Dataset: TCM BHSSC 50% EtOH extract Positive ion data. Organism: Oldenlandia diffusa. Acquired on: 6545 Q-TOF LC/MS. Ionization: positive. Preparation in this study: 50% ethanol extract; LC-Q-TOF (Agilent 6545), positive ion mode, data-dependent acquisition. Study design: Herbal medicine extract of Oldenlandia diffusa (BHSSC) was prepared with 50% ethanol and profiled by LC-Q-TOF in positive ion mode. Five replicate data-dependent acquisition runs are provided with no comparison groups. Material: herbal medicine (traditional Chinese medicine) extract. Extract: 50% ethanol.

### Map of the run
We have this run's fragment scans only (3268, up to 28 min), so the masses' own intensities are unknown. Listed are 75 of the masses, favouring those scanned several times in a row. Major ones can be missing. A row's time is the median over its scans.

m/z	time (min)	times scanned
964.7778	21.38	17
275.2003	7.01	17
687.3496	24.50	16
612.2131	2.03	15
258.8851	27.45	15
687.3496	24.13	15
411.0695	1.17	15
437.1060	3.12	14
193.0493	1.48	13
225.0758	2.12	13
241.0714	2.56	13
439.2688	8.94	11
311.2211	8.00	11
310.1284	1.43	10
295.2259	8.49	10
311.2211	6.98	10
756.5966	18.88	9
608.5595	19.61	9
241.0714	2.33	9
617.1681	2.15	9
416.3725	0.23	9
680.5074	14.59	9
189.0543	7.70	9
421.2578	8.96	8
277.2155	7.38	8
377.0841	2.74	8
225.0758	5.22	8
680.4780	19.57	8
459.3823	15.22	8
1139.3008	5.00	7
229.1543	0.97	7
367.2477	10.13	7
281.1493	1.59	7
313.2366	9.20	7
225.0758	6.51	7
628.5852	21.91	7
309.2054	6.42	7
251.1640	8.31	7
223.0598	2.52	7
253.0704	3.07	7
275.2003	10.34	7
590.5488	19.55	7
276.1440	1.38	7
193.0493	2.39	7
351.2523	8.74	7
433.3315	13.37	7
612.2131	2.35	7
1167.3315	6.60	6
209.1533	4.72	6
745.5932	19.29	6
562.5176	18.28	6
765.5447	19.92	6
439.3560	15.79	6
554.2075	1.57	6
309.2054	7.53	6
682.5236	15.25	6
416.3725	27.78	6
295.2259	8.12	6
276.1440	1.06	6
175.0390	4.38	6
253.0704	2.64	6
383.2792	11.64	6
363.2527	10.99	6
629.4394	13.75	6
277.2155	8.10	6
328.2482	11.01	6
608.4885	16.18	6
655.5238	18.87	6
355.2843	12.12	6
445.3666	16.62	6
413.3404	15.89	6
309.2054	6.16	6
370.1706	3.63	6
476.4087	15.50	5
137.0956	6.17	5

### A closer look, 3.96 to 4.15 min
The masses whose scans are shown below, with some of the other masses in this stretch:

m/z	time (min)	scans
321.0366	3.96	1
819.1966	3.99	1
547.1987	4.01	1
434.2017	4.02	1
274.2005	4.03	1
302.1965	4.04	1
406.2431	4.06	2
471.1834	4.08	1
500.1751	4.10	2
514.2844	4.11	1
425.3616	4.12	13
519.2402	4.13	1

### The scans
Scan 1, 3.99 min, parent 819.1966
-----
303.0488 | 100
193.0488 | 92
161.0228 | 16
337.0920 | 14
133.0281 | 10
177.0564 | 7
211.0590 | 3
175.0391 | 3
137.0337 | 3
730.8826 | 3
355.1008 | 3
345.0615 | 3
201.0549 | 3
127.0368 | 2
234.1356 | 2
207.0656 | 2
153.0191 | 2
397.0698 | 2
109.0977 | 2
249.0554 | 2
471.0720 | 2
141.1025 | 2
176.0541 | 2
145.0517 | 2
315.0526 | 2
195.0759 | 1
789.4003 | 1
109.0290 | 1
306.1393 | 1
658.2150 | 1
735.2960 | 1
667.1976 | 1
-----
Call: Best ion formula, uncertain: C37H39O21+. (p = 0.84).
Assigned peaks:
133.0281 C8H5O2+
161.0228 C9H5O3+
193.0488 C10H9O4+
303.0488 C15H11O7+

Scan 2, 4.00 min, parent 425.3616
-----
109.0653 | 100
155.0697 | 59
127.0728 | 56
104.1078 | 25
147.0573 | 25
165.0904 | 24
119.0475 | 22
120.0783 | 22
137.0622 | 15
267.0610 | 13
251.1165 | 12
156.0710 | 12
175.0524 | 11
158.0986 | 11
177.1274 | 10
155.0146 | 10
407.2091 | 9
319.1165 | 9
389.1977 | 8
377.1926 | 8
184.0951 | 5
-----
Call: Best ion formula, uncertain: C26H49O4+.

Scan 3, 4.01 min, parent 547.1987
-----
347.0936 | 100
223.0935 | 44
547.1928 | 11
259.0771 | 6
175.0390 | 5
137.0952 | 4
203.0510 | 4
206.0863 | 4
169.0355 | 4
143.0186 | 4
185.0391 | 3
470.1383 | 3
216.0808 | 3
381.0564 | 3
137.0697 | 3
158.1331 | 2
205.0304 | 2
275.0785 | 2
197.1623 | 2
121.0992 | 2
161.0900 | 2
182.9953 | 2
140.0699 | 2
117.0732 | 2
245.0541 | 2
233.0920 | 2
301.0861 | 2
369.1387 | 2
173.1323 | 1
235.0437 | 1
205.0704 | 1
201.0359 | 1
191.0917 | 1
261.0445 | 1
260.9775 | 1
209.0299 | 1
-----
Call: Best ion formula, uncertain: C22H36NaO14+. (p = 0.79).
Assigned peaks:
137.0952 C9H13O+
175.0390 C10H7O3+
203.0510 C6H12NaO6+
223.0935 C10H16NaO4+
259.0771 C9H16NaO7+
347.0936 C12H20NaO10+
547.1928 precursor

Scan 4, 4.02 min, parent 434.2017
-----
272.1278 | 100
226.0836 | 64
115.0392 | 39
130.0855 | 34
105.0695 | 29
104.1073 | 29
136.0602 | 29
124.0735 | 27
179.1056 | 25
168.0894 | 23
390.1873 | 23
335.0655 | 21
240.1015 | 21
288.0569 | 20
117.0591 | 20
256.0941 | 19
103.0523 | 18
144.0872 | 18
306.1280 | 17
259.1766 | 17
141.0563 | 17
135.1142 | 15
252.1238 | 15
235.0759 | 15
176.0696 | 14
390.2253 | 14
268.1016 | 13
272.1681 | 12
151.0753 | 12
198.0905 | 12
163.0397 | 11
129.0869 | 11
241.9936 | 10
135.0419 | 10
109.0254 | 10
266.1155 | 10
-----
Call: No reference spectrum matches. Formula: undetermined. By mass alone: 130.0855 C6H12NO2+, 105.0695 C8H9+.

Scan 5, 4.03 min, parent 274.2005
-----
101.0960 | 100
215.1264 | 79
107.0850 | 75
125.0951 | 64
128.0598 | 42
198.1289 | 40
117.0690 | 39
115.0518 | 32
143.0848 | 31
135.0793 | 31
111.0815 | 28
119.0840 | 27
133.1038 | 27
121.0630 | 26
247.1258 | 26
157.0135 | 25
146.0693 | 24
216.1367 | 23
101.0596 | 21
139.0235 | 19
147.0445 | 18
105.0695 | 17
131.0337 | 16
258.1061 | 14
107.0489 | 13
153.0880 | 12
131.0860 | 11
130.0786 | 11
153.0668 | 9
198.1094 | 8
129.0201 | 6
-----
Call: Best ion formula, uncertain: C14H28NO4+. (p = 0.89).
Assigned peaks:
101.0596 C5H9O2+
101.0960 C6H13O+
105.0695 C8H9+
107.0489 C7H7O+
107.0850 C8H11+
117.0690 C9H9+
119.0840 C9H11+
125.0951 C8H13O+
131.0337 C5H7O4+
135.0793 C9H11O+
143.0848 C11H11+
215.1264 C11H19O4+ (C3H9N lost)

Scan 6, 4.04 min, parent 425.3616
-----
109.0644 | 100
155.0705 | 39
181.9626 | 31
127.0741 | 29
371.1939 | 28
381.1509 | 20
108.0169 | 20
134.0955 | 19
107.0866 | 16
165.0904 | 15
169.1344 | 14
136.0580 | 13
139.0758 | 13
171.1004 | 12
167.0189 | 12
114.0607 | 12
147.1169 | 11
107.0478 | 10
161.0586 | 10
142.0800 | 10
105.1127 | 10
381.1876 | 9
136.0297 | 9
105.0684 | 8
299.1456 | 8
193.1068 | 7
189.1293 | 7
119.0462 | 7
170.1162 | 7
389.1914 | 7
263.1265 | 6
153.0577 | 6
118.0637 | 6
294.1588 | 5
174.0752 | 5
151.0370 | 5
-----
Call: [M+H]+ of C26H48O4; best candidate, uncertain: DINCH, CC(C)CCCCCCOC(=O)C1CCCCC1C(=O)OCCCCCCC(C)C.

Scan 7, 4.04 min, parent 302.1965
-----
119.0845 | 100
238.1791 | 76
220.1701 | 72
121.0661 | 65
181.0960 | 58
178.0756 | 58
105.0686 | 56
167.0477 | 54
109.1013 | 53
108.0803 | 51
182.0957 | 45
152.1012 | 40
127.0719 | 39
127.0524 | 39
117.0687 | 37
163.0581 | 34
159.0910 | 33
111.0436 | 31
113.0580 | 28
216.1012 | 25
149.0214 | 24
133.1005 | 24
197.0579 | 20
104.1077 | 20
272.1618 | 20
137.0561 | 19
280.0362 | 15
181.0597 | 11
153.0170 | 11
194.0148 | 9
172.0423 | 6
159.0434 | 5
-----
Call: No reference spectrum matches. Formula: undetermined. Mass differences fit CH2O2 + H2O to 238.1791. By mass alone: 159.0910 C10H11N2+, 111.0436 C6H7O2+, 108.0803 C7H10N+. Commonly read as 159.0910 (tryptophan immonium), though other structures fit.

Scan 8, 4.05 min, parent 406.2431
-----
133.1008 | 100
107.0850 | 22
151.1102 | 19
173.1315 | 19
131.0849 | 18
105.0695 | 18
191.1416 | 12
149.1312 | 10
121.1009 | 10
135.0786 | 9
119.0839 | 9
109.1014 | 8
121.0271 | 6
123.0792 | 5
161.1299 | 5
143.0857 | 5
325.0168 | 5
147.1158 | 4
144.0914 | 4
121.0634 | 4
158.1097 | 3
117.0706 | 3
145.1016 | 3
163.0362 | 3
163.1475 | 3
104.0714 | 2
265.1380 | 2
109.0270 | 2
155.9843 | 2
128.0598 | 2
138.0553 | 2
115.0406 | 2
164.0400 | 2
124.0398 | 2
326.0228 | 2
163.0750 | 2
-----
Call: Ion C19H36NO8+, likely [M+NH4]+ of C19H32O8; structure open. (p = 0.92). Class: Prenol lipids.
Assigned peaks:
105.0695 C8H9+
107.0850 C8H11+
109.1014 C8H13+
121.0271 C7H5O2+
123.0792 C8H11O+
131.0849 C10H11+
143.0857 C11H11+
147.1158 C11H15+
149.1312 C11H17+
151.1102 C10H15O+
173.1315 C13H17+
191.1416 C13H19O+

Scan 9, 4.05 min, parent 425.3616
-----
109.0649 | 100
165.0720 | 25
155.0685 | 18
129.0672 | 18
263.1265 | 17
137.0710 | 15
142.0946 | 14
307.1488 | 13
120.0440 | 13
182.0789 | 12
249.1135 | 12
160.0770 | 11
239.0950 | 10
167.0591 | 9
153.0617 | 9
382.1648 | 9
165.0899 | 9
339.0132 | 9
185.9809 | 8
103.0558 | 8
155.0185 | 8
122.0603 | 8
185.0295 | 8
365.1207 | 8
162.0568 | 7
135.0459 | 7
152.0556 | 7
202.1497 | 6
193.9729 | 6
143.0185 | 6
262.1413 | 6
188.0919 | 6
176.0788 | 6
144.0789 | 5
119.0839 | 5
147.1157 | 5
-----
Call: [M+H]+ of C26H48O4; best candidate, uncertain: DINCH, CC(C)CCCCCCOC(=O)C1CCCCC1C(=O)OCCCCCCC(C)C. Much of the strong signal is not assigned to this ion.

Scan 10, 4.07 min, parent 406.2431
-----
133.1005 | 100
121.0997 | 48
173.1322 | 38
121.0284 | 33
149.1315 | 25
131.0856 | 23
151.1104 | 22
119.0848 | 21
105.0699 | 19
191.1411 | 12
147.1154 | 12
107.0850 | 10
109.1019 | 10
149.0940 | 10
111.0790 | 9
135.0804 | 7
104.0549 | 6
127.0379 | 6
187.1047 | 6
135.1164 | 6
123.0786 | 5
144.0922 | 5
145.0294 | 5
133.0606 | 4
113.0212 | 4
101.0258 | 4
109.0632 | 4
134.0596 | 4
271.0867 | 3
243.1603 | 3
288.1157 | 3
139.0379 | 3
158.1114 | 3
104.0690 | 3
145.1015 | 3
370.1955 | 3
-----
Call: [M+NH4]+ of C19H32O8; probably CC(=O)CCC1=C(C)C(OC2OC(CO)C(O)C(O)C2O)C(O)CC1(C)C or a near isomer. (p = 0.72).
Ranked candidates for C19H32O8 [M+NH4]+:
0.19 CC(=O)CCC1=C(C)C(OC2OC(CO)C(O)C(O)C2O)C(O)CC1(C)C
0.04 CC(=O)CCC1C(C)=CC(OC2OC(CO)C(O)C(O)C2O)C(O)C1(C)C
0.03 Icariside B8, CC(=O)CCC1=C(C)C(O)C(OC2OC(CO)C(O)C(O)C2O)CC1(C)C
0.74 not listed
Assigned peaks:
105.0699 C8H9+
107.0850 C8H11+
111.0790 C7H11O+
119.0848 C9H11+
121.0284 C7H5O2+
127.0379 C6H7O3+
131.0856 C10H11+
135.0804 C9H11O+
135.1164 C10H15+
147.1154 C11H15+
149.1315 C11H17+
151.1104 C10H15O+
173.1322 C13H17+

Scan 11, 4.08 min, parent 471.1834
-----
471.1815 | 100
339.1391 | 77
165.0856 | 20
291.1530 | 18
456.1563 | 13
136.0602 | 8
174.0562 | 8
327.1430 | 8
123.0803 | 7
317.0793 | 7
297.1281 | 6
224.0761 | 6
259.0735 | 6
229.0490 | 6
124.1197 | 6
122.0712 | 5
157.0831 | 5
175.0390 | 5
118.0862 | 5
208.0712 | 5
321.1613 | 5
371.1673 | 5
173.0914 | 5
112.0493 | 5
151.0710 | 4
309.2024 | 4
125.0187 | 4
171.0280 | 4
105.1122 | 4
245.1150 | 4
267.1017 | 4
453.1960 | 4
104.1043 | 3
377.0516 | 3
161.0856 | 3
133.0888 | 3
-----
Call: Best ion formula, uncertain: C20H32NaO11+. This ion alone may not settle the call. (p = 0.60).
Assigned peaks:
123.0803 C8H11O+
157.0831 C6H14NaO3+
171.0280 C7H7O5+
175.0390 C10H7O3+
229.0490 C13H9O4+
259.0735 C18H11O2+
309.2024 C16H30NaO4+
327.1430 C16H23O7+
339.1391 C15H24NaO7+
371.1673 C18H27O8+
456.1563 C19H29NaO11+•
471.1815 precursor

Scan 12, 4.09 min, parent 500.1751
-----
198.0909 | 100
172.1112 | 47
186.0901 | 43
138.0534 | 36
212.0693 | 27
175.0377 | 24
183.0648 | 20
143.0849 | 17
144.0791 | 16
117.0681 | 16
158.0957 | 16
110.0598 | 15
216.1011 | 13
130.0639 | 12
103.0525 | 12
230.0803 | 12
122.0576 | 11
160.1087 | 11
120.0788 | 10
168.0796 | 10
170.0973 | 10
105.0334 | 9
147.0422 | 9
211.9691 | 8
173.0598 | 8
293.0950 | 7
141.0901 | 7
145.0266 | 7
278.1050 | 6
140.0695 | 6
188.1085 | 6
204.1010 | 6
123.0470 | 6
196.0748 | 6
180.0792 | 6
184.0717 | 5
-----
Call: Best ion formula, uncertain: C22H30NO12+. (p = 0.89).
Assigned peaks:
105.0334 C7H5O+
110.0598 C6H8NO+
130.0639 C9H8N+
138.0534 C7H8NO2+
140.0695 C7H10NO2+
141.0901 C8H13O2+
143.0849 C11H11+
144.0791 C10H10N+
158.0957 C11H12N+
168.0796 C12H10N+
172.1112 C12H14N+
173.0598 C11H9O2+
175.0377 C10H7O3+
180.0792 C13H10N+
183.0648 C9H11O4+
186.0901 C12H12NO+
196.0748 C13H10NO+
198.0909 C13H12NO+
204.1010 C12H14NO2+
212.0693 C13H10NO2+
216.1011 C13H14NO2+
230.0803 C13H12NO3+

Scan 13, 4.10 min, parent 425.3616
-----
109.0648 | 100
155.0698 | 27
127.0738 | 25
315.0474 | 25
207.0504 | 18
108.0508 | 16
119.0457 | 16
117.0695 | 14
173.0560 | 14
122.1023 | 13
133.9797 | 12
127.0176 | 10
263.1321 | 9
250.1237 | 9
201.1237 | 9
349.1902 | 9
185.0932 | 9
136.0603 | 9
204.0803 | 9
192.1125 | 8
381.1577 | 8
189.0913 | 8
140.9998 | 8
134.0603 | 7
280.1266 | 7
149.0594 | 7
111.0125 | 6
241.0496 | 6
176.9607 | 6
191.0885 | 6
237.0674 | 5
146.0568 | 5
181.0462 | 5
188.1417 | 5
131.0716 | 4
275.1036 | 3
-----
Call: [M+H]+ of C26H48O4; best candidate, uncertain: DINCH, CC(C)CCCCCCOC(=O)C1CCCCC1C(=O)OCCCCCCC(C)C. (p = 0.56).
Ranked candidates for C26H48O4 [M+H]+:
0.56 DINCH, CC(C)CCCCCCOC(=O)C1CCCCC1C(=O)OCCCCCCC(C)C
0.44 not listed
Assigned peaks:
109.0648 C7H9O+
117.0695 C9H9+
127.0738 C7H11O2+
149.0594 C9H9O2+
155.0698 C8H11O3+

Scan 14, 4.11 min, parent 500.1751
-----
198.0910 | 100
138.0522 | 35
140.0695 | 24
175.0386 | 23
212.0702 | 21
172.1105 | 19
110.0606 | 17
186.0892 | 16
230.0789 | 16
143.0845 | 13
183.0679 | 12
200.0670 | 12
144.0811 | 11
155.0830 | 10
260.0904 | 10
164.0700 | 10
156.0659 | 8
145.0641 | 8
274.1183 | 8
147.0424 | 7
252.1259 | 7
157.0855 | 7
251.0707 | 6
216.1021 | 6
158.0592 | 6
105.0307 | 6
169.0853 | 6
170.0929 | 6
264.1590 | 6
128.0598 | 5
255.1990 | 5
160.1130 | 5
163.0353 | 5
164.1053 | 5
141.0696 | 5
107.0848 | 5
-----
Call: Best ion formula, uncertain: C22H30NO12+. (p = 0.66).
Assigned peaks:
107.0848 C8H11+
140.0695 C7H10NO2+
141.0696 C11H9+
143.0845 C11H11+
144.0811 C10H10N+
145.0641 C10H9O+
147.0424 C9H7O2+
157.0855 C8H13O3+
158.0592 C10H8NO+
164.0700 C9H10NO2+
164.1053 C10H14NO+
169.0853 C9H13O3+
172.1105 C12H14N+
175.0386 C10H7O3+
183.0679 C12H9NO+•
198.0910 C13H12NO+
200.0670 C9H12O5+•
212.0702 C13H10NO2+
260.0904 C14H14NO4+
264.1590 C15H22NO3+

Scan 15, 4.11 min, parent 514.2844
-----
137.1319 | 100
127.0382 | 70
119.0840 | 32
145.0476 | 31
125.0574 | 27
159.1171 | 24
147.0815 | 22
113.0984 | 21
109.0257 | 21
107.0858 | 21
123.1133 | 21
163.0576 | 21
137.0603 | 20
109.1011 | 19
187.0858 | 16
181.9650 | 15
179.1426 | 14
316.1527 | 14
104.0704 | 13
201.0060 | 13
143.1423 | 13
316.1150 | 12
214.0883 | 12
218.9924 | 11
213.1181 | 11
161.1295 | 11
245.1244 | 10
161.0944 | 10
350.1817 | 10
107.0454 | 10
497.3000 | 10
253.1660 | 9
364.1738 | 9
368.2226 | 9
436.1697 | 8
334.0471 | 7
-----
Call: Best ion formula, uncertain: C22H44NO12+. This spectrum alone may not be enough to confirm it.

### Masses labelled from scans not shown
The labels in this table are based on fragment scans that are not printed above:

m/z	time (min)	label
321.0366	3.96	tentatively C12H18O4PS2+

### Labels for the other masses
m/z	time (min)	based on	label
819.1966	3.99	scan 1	tentatively C37H39O21+
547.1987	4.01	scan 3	tentatively C22H36NaO14+
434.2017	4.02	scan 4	no label
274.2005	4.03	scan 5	tentatively C14H28NO4+
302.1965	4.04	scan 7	no label
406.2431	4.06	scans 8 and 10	likely CC(=O)CCC1=C(C)C(OC2OC(CO)C(O)C(O)C2O)C(O)CC1(C)C or an isomer, C19H32O8 [M+NH4]+
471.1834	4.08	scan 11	tentatively C20H32NaO11+
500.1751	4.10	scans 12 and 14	tentatively C22H30NO12+
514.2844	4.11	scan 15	tentatively C22H44NO12+
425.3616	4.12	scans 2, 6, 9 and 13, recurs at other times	tentatively DINCH, C26H48O4 [M+H]+, usually a lab contaminant (perhaps background, or a peak's tail)
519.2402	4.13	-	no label